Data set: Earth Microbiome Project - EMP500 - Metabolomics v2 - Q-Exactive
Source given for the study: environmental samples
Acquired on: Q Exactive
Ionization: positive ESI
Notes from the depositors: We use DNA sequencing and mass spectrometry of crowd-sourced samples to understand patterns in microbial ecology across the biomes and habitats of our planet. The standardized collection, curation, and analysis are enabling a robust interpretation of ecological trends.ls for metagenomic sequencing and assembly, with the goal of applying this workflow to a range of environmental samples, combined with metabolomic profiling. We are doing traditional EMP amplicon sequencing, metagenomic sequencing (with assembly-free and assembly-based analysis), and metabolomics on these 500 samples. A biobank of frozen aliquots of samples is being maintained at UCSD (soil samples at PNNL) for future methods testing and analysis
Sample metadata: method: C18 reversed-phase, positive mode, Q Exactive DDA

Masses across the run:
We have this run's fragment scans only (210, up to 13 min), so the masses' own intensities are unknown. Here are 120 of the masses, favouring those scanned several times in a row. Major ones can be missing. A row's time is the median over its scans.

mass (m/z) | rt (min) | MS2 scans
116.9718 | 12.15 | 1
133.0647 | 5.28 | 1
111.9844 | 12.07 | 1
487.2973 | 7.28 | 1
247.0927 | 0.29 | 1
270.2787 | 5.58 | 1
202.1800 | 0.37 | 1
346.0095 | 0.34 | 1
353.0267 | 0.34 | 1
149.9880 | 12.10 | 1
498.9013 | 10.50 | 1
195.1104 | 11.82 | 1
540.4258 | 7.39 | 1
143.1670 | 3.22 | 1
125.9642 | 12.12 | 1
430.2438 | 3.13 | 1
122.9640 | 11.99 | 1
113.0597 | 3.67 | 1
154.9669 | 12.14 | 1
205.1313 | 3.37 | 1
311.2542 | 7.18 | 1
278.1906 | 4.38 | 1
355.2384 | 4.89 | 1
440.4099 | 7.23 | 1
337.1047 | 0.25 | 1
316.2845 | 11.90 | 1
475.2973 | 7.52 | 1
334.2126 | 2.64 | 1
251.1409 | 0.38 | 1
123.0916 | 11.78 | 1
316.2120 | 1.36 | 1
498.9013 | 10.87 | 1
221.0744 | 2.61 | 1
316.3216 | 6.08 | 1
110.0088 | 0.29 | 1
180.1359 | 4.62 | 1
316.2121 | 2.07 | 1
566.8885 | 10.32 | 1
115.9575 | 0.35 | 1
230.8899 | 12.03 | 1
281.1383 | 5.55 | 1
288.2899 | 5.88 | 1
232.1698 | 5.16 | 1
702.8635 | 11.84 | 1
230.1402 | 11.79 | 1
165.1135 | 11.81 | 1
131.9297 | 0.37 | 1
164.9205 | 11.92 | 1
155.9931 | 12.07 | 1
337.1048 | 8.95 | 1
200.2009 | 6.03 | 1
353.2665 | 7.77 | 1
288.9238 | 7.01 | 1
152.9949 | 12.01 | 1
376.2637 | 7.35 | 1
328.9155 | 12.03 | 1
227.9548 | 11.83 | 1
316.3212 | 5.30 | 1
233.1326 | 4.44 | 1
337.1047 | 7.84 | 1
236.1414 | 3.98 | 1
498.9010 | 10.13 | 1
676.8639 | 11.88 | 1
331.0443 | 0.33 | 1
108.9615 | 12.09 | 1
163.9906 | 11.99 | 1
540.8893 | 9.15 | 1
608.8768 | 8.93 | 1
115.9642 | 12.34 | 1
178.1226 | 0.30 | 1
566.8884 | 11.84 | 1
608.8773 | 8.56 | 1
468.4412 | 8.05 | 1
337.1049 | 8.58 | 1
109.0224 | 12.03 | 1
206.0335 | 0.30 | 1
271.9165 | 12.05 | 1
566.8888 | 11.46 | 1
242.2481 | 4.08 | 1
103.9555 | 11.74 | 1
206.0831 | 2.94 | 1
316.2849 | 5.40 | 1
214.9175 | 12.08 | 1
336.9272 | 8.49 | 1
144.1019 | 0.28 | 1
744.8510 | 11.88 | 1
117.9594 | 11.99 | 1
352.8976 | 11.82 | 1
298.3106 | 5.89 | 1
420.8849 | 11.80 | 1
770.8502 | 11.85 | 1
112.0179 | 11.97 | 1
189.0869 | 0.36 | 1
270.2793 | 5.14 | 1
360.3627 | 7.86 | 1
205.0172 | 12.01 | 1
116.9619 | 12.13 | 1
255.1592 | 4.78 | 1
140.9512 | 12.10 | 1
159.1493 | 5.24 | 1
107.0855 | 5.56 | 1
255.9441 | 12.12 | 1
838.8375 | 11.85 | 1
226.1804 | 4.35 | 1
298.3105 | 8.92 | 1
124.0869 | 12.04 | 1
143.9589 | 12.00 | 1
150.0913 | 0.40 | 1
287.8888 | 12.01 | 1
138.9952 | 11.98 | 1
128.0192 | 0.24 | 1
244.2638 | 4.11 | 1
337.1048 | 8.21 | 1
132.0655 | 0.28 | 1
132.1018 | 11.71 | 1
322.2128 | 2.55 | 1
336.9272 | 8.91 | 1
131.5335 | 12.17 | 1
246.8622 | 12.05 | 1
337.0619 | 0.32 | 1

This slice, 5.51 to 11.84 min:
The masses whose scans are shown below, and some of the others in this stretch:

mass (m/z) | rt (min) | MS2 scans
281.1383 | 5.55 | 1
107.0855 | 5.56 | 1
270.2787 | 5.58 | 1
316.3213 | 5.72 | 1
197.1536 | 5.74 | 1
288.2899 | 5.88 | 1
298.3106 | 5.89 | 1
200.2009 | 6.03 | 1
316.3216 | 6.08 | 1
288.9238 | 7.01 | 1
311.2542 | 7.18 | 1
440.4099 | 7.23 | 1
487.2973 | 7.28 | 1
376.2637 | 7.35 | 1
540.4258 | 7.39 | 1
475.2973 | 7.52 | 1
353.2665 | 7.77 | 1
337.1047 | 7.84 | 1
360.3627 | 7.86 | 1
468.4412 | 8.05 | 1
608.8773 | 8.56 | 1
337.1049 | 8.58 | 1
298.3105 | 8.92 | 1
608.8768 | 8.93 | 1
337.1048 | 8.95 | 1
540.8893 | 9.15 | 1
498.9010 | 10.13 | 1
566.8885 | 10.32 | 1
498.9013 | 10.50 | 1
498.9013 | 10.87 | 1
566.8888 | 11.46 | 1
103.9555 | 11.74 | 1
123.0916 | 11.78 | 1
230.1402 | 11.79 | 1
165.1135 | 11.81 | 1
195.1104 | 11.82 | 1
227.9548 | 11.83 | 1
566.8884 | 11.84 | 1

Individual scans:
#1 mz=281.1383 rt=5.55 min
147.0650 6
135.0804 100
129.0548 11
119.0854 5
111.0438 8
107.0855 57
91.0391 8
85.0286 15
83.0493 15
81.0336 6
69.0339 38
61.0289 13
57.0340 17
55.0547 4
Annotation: Composition C15H21O5+; not identified further.
Structure candidates for C15H22O6 [M+H-H2O]+, most likely first:
  Cc1ccc(C2OC(CO)C(O)C(C(O)CO)O2)cc1C (0.27)
  Cc1ccc(C2OCC(O)C(C(O)C(O)CO)O2)cc1C (0.09)
  Cc1ccc(C2OCC(O)C(C(O)C(O)CO)O2)c(C)c1 (0.07)
  other (0.57)
Peak formulas, by exact mass:
  55.0547 = C4H7+
  57.0340 = C3H5O+
  61.0289 = C2H5O2+
  69.0339 = C4H5O+
  81.0336 = C5H5O+
  83.0493 = C5H7O+ loss of C10H14O4
  85.0286 = C4H5O2+ loss of C11H16O3
  91.0391 = C3H7O3+ loss of C12H14O2
  107.0855 = C8H11+ loss of C7H10O5
  111.0438 = C6H7O2+ loss of C9H14O3
  119.0854 = C9H11+ loss of C6H10O5
  129.0548 = C6H9O3+ loss of C9H12O2
  135.0804 = C9H11O+ loss of C6H10O4
  147.0650 = C6H11O4+ loss of C9H10O

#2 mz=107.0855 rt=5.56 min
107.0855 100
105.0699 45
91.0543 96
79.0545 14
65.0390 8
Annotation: Composition C8H11+; not identified further.
Peak formulas, by exact mass:
  65.0390 = C5H5+ loss of C3H6
  79.0545 = C6H7+ loss of C2H4
  91.0543 = C7H7+ loss of CH4
  107.0855 = C8H11+ (precursor)

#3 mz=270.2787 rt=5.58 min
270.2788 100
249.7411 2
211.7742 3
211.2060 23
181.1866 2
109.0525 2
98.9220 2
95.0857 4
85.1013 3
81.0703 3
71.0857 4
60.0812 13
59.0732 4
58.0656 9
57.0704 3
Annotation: Composition C17H36NO+; not identified further.
Structure candidates for C17H36NO [M]+, most likely first:
  trimethyl(3-oxotetradecyl)azanium, CCCCCCCCCCCC(=O)CC[N+](C)(C)C (0.18)
  trimethyl(5-oxotetradecyl)azanium, CCCCCCCCCC(=O)CCCC[N+](C)(C)C (0.18)
  CCCCCCCCCCC(=O)CCC[N+](C)(C)C (in silico) (0.03)
  other (0.61)
Peak formulas, by exact mass:
  57.0704 = C4H9+
  58.0656 = C3H8N+
  60.0812 = C3H10N+
  71.0857 = C5H11+ loss of C12H25NO
  81.0703 = C6H9+
  85.1013 = C6H13+ loss of C11H23NO
  95.0857 = C7H11+
  211.2060 = C14H27O+ loss of C3H9N
  270.2788 = C17H36NO+ (precursor)

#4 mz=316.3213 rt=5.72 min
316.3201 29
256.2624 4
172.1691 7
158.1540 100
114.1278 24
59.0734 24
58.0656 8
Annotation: Composition C19H42NO2+; not identified further.
Peak formulas, by exact mass:
  58.0656 = C3H8N+
  114.1278 = C7H16N+
  158.1540 = C9H20NO+ loss of C10H22O
  172.1691 = C10H22NO+ loss of C9H20O
  256.2624 = C16H34NO+ loss of C3H8O
  316.3201 = C19H42NO2+ (precursor)

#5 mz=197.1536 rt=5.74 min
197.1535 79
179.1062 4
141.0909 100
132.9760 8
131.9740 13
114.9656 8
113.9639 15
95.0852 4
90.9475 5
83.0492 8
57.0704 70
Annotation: C12H21O2+; most likely C12H20O2 as [M+H]+. No structure assigned.
Structure candidates for C12H20O2 [M+H]+, most likely first:
  2-tert-butyl-5,5-dimethylcyclohexane-1,3-dione, CC1(C)CC(=O)C(C(C)(C)C)C(=O)C1 (0.44)
  5,5-dimethyl-3-(2-methylpropoxy)cyclohex-2-en-1-one, CC(C)COC1=CC(=O)CC(C)(C)C1 (0.06)
  other (0.50)
Peak formulas, by exact mass:
  57.0704 = C4H9+ loss of C8H12O2
  83.0492 = C5H7O+ loss of C7H14O
  95.0852 = C7H11+ loss of C5H10O2
  141.0909 = C8H13O2+ loss of C4H8
  197.1535 = C12H21O2+ (precursor)

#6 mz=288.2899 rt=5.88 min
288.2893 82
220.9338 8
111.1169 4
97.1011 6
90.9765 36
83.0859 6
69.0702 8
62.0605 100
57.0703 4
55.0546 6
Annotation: Composition C17H38NO2+; not identified further.
Peak formulas, by exact mass:
  55.0546 = C4H7+
  57.0703 = C4H9+
  62.0605 = C2H8NO+
  69.0702 = C5H9+
  83.0859 = C6H11+
  97.1011 = C7H13+
  111.1169 = C8H15+
  288.2893 = C17H38NO2+ (precursor)

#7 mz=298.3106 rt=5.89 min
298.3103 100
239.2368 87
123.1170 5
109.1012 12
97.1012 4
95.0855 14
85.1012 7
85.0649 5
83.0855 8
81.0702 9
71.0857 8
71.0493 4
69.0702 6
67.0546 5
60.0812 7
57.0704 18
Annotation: C19H40NO+; most likely C19H40NO as [M]+. No structure assigned.
Structure candidates for C19H40NO [M]+, most likely first:
  CCCCCCCCCCCCC(=O)CCC[N+](C)(C)C (in silico) (0.15)
  trimethyl(5-oxohexadecyl)azanium, CCCCCCCCCCCC(=O)CCCC[N+](C)(C)C (0.05)
  other (0.80)
Peak formulas, by exact mass:
  57.0704 = C4H9+
  60.0812 = C3H10N+
  67.0546 = C5H7+
  69.0702 = C5H9+
  71.0493 = C4H7O+
  71.0857 = C5H11+
  81.0702 = C6H9+
  83.0855 = C6H11+
  85.0649 = C5H9O+
  85.1012 = C6H13+
  95.0855 = C7H11+
  97.1012 = C7H13+
  109.1012 = C8H13+
  123.1170 = C9H15+
  239.2368 = C16H31O+ loss of C3H9N
  298.3103 = C19H40NO+ (precursor)

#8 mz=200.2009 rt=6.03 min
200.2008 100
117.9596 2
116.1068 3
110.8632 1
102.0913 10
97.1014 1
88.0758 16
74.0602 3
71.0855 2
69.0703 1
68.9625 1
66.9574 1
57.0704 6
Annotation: C12H26NO+; most likely C12H25NO as [M+H]+. No structure assigned. Likely class: Fatty Acyls.
Structure candidates for C12H25NO [M+H]+, most likely first:
  Dodecanamide, CCCCCCCCCCCC(N)=O (0.38)
  N,N-Dimethyldecanamide, CCCCCCCCCC(=O)N(C)C (0.06)
  other (0.56)
Peak formulas, by exact mass:
  57.0704 = C4H9+ loss of C8H17NO
  69.0703 = C5H9+ loss of C7H17NO
  71.0855 = C5H11+ loss of C7H15NO
  74.0602 = C3H8NO+ loss of C9H18
  88.0758 = C4H10NO+ loss of C8H16
  97.1014 = C7H13+ loss of C5H13NO
  102.0913 = C5H12NO+ loss of C7H14
  116.1068 = C6H14NO+ loss of C6H12
  200.2008 = C12H26NO+ (precursor)

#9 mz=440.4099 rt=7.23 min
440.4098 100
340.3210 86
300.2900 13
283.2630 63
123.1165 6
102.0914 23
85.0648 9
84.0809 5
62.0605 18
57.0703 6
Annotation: C27H54NO3+; most likely C27H53NO3 as [M+H]+. No structure assigned. Likely class: Fatty Acyls.
Structure candidates for C27H53NO3 [M+H]+, most likely first:
  CCCCCCCCCCCCCCCC(=O)OCCN1C(C)(C)CC(O)CC1(C)C (in silico) (0.20)
  other (0.80)
Peak formulas, by exact mass:
  57.0703 = C4H9+
  62.0605 = C2H8NO+
  84.0809 = C5H10N+
  85.0648 = C5H9O+
  102.0914 = C5H12NO+
  123.1165 = C9H15+
  283.2630 = C18H35O2+ loss of C9H19NO
  300.2900 = C18H38NO2+ loss of C9H16O
  340.3210 = C21H42NO2+ loss of C6H12O
  440.4098 = C27H54NO3+ (precursor)

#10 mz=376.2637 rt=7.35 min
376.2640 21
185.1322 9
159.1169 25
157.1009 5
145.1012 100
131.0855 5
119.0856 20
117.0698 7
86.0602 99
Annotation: Ion formula probably C26H34NO+.
Peak formulas, by exact mass:
  86.0602 = C4H8NO+
  117.0698 = C9H9+
  119.0856 = C9H11+
  131.0855 = C10H11+
  145.1012 = C11H13+
  157.1009 = C12H13+
  159.1169 = C12H15+
  185.1322 = C14H17+ loss of C12H17NO
  376.2640 = C26H34NO+ (precursor)

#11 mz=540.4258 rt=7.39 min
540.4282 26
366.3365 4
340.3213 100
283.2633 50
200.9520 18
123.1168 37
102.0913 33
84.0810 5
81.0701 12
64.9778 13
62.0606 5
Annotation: Composition C31H58NO6+; not identified further. Likely class: Fatty Acyls.
Peak formulas, by exact mass:
  62.0606 = C2H8NO+
  81.0701 = C6H9+
  84.0810 = C5H10N+
  102.0913 = C5H12NO+
  123.1168 = C9H15+
  283.2633 = C18H35O2+
  340.3213 = C21H42NO2+
  366.3365 = C23H44NO2+ loss of C8H14O4
  540.4282 = C31H58NO6+ (precursor)

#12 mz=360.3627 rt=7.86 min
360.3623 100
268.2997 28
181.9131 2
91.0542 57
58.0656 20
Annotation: [M]+ of C25H46N: Cetalkonium, CCCCCCCCCCCCCCCC[N+](C)(C)Cc1ccccc1, or an isomer much like it. Likely class: Benzene and substituted derivatives.
Peak formulas, by exact mass:
  58.0656 = C3H8N+
  91.0542 = C7H7+
  268.2997 = C18H38N+ loss of C7H8
  360.3623 = C25H46N+ (precursor)

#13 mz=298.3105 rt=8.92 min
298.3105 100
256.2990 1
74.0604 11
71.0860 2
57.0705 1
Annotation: C19H40NO+; most likely C19H39NO as [M+H]+. No structure assigned.
Structure candidates for C19H39NO [M+H]+, most likely first:
  N-hexadecyl-N-methylacetamide, CCCCCCCCCCCCCCCCN(C)C(C)=O (0.18)
  other (0.82)
Peak formulas, by exact mass:
  57.0705 = C4H9+
  71.0860 = C5H11+
  74.0604 = C3H8NO+
  256.2990 = C17H38N+ loss of C2H2O
  298.3105 = C19H40NO+ (precursor)

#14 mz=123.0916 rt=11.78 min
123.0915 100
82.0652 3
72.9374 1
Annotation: Composition C7H11N2+; not identified further.
Peak formulas, by exact mass:
  82.0652 = C5H8N+ loss of C2H3N
  123.0915 = C7H11N2+ (precursor)

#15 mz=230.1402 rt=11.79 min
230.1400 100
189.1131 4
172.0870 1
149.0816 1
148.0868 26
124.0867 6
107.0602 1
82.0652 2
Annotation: Composition C12H16N5+; not identified further. Likely class: Diazines.
Peak formulas, by exact mass:
  82.0652 = C5H8N+ loss of C7H8N4
  107.0602 = C6H7N2+ loss of C6H9N3
  124.0867 = C6H10N3+ loss of C6H6N2
  148.0868 = C8H10N3+ loss of C4H6N2
  149.0816 = C7H9N4+ loss of C5H7N
  172.0870 = C10H10N3+ loss of C2H6N2
  189.1131 = C10H13N4+ loss of C2H3N
  230.1400 = C12H16N5+ (precursor)

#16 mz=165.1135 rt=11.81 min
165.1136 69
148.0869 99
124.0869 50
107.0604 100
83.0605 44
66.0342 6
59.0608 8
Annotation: Composition C8H13N4+; not identified further.
Peak formulas, by exact mass:
  59.0608 = C2H7N2+ loss of C6H6N2
  66.0342 = C4H4N+ loss of C4H9N3
  83.0605 = C4H7N2+ loss of C4H6N2
  107.0604 = C6H7N2+ loss of C2H6N2
  124.0869 = C6H10N3+ loss of C2H3N
  148.0869 = C8H10N3+ loss of NH3
  165.1136 = C8H13N4+ (precursor)

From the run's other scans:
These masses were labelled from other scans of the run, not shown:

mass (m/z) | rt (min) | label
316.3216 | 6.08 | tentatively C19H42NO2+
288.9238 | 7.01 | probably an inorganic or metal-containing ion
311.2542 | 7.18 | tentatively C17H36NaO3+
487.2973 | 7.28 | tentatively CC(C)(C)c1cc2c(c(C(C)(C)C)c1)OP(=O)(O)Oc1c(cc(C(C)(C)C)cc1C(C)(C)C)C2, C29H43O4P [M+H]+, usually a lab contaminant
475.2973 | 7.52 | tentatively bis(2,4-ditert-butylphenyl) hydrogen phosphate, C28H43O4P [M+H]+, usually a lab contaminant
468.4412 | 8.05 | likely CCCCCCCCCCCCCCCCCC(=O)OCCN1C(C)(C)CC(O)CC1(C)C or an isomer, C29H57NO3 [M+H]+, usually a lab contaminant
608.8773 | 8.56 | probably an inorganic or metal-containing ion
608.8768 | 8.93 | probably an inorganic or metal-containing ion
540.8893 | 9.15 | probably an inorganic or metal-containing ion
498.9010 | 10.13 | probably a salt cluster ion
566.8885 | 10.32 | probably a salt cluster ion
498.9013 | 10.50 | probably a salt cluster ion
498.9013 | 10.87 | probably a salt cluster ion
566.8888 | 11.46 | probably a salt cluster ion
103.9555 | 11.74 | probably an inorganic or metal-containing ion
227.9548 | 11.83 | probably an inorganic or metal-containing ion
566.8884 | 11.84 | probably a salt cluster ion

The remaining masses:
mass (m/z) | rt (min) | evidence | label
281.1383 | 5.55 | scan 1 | C15H21O5+
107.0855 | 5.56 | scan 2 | C8H11+
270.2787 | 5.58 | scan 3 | C17H36NO+
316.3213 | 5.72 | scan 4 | C19H42NO2+
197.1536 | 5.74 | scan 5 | probably C12H20O2 [M+H]+
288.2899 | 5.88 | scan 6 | C17H38NO2+
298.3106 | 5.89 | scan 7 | probably C19H40NO [M]+
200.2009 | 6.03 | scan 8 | probably C12H25NO [M+H]+
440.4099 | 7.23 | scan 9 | probably C27H53NO3 [M+H]+
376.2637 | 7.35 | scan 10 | tentatively C26H34NO+
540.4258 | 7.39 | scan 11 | C31H58NO6+
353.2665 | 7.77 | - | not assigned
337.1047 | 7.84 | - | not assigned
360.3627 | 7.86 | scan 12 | Cetalkonium or an isomer, C25H46N [M]+, usually a lab contaminant
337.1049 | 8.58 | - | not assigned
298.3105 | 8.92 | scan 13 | probably C19H39NO [M+H]+
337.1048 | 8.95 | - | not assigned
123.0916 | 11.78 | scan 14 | C7H11N2+
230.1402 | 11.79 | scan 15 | C12H16N5+
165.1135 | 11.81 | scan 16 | C8H13N4+
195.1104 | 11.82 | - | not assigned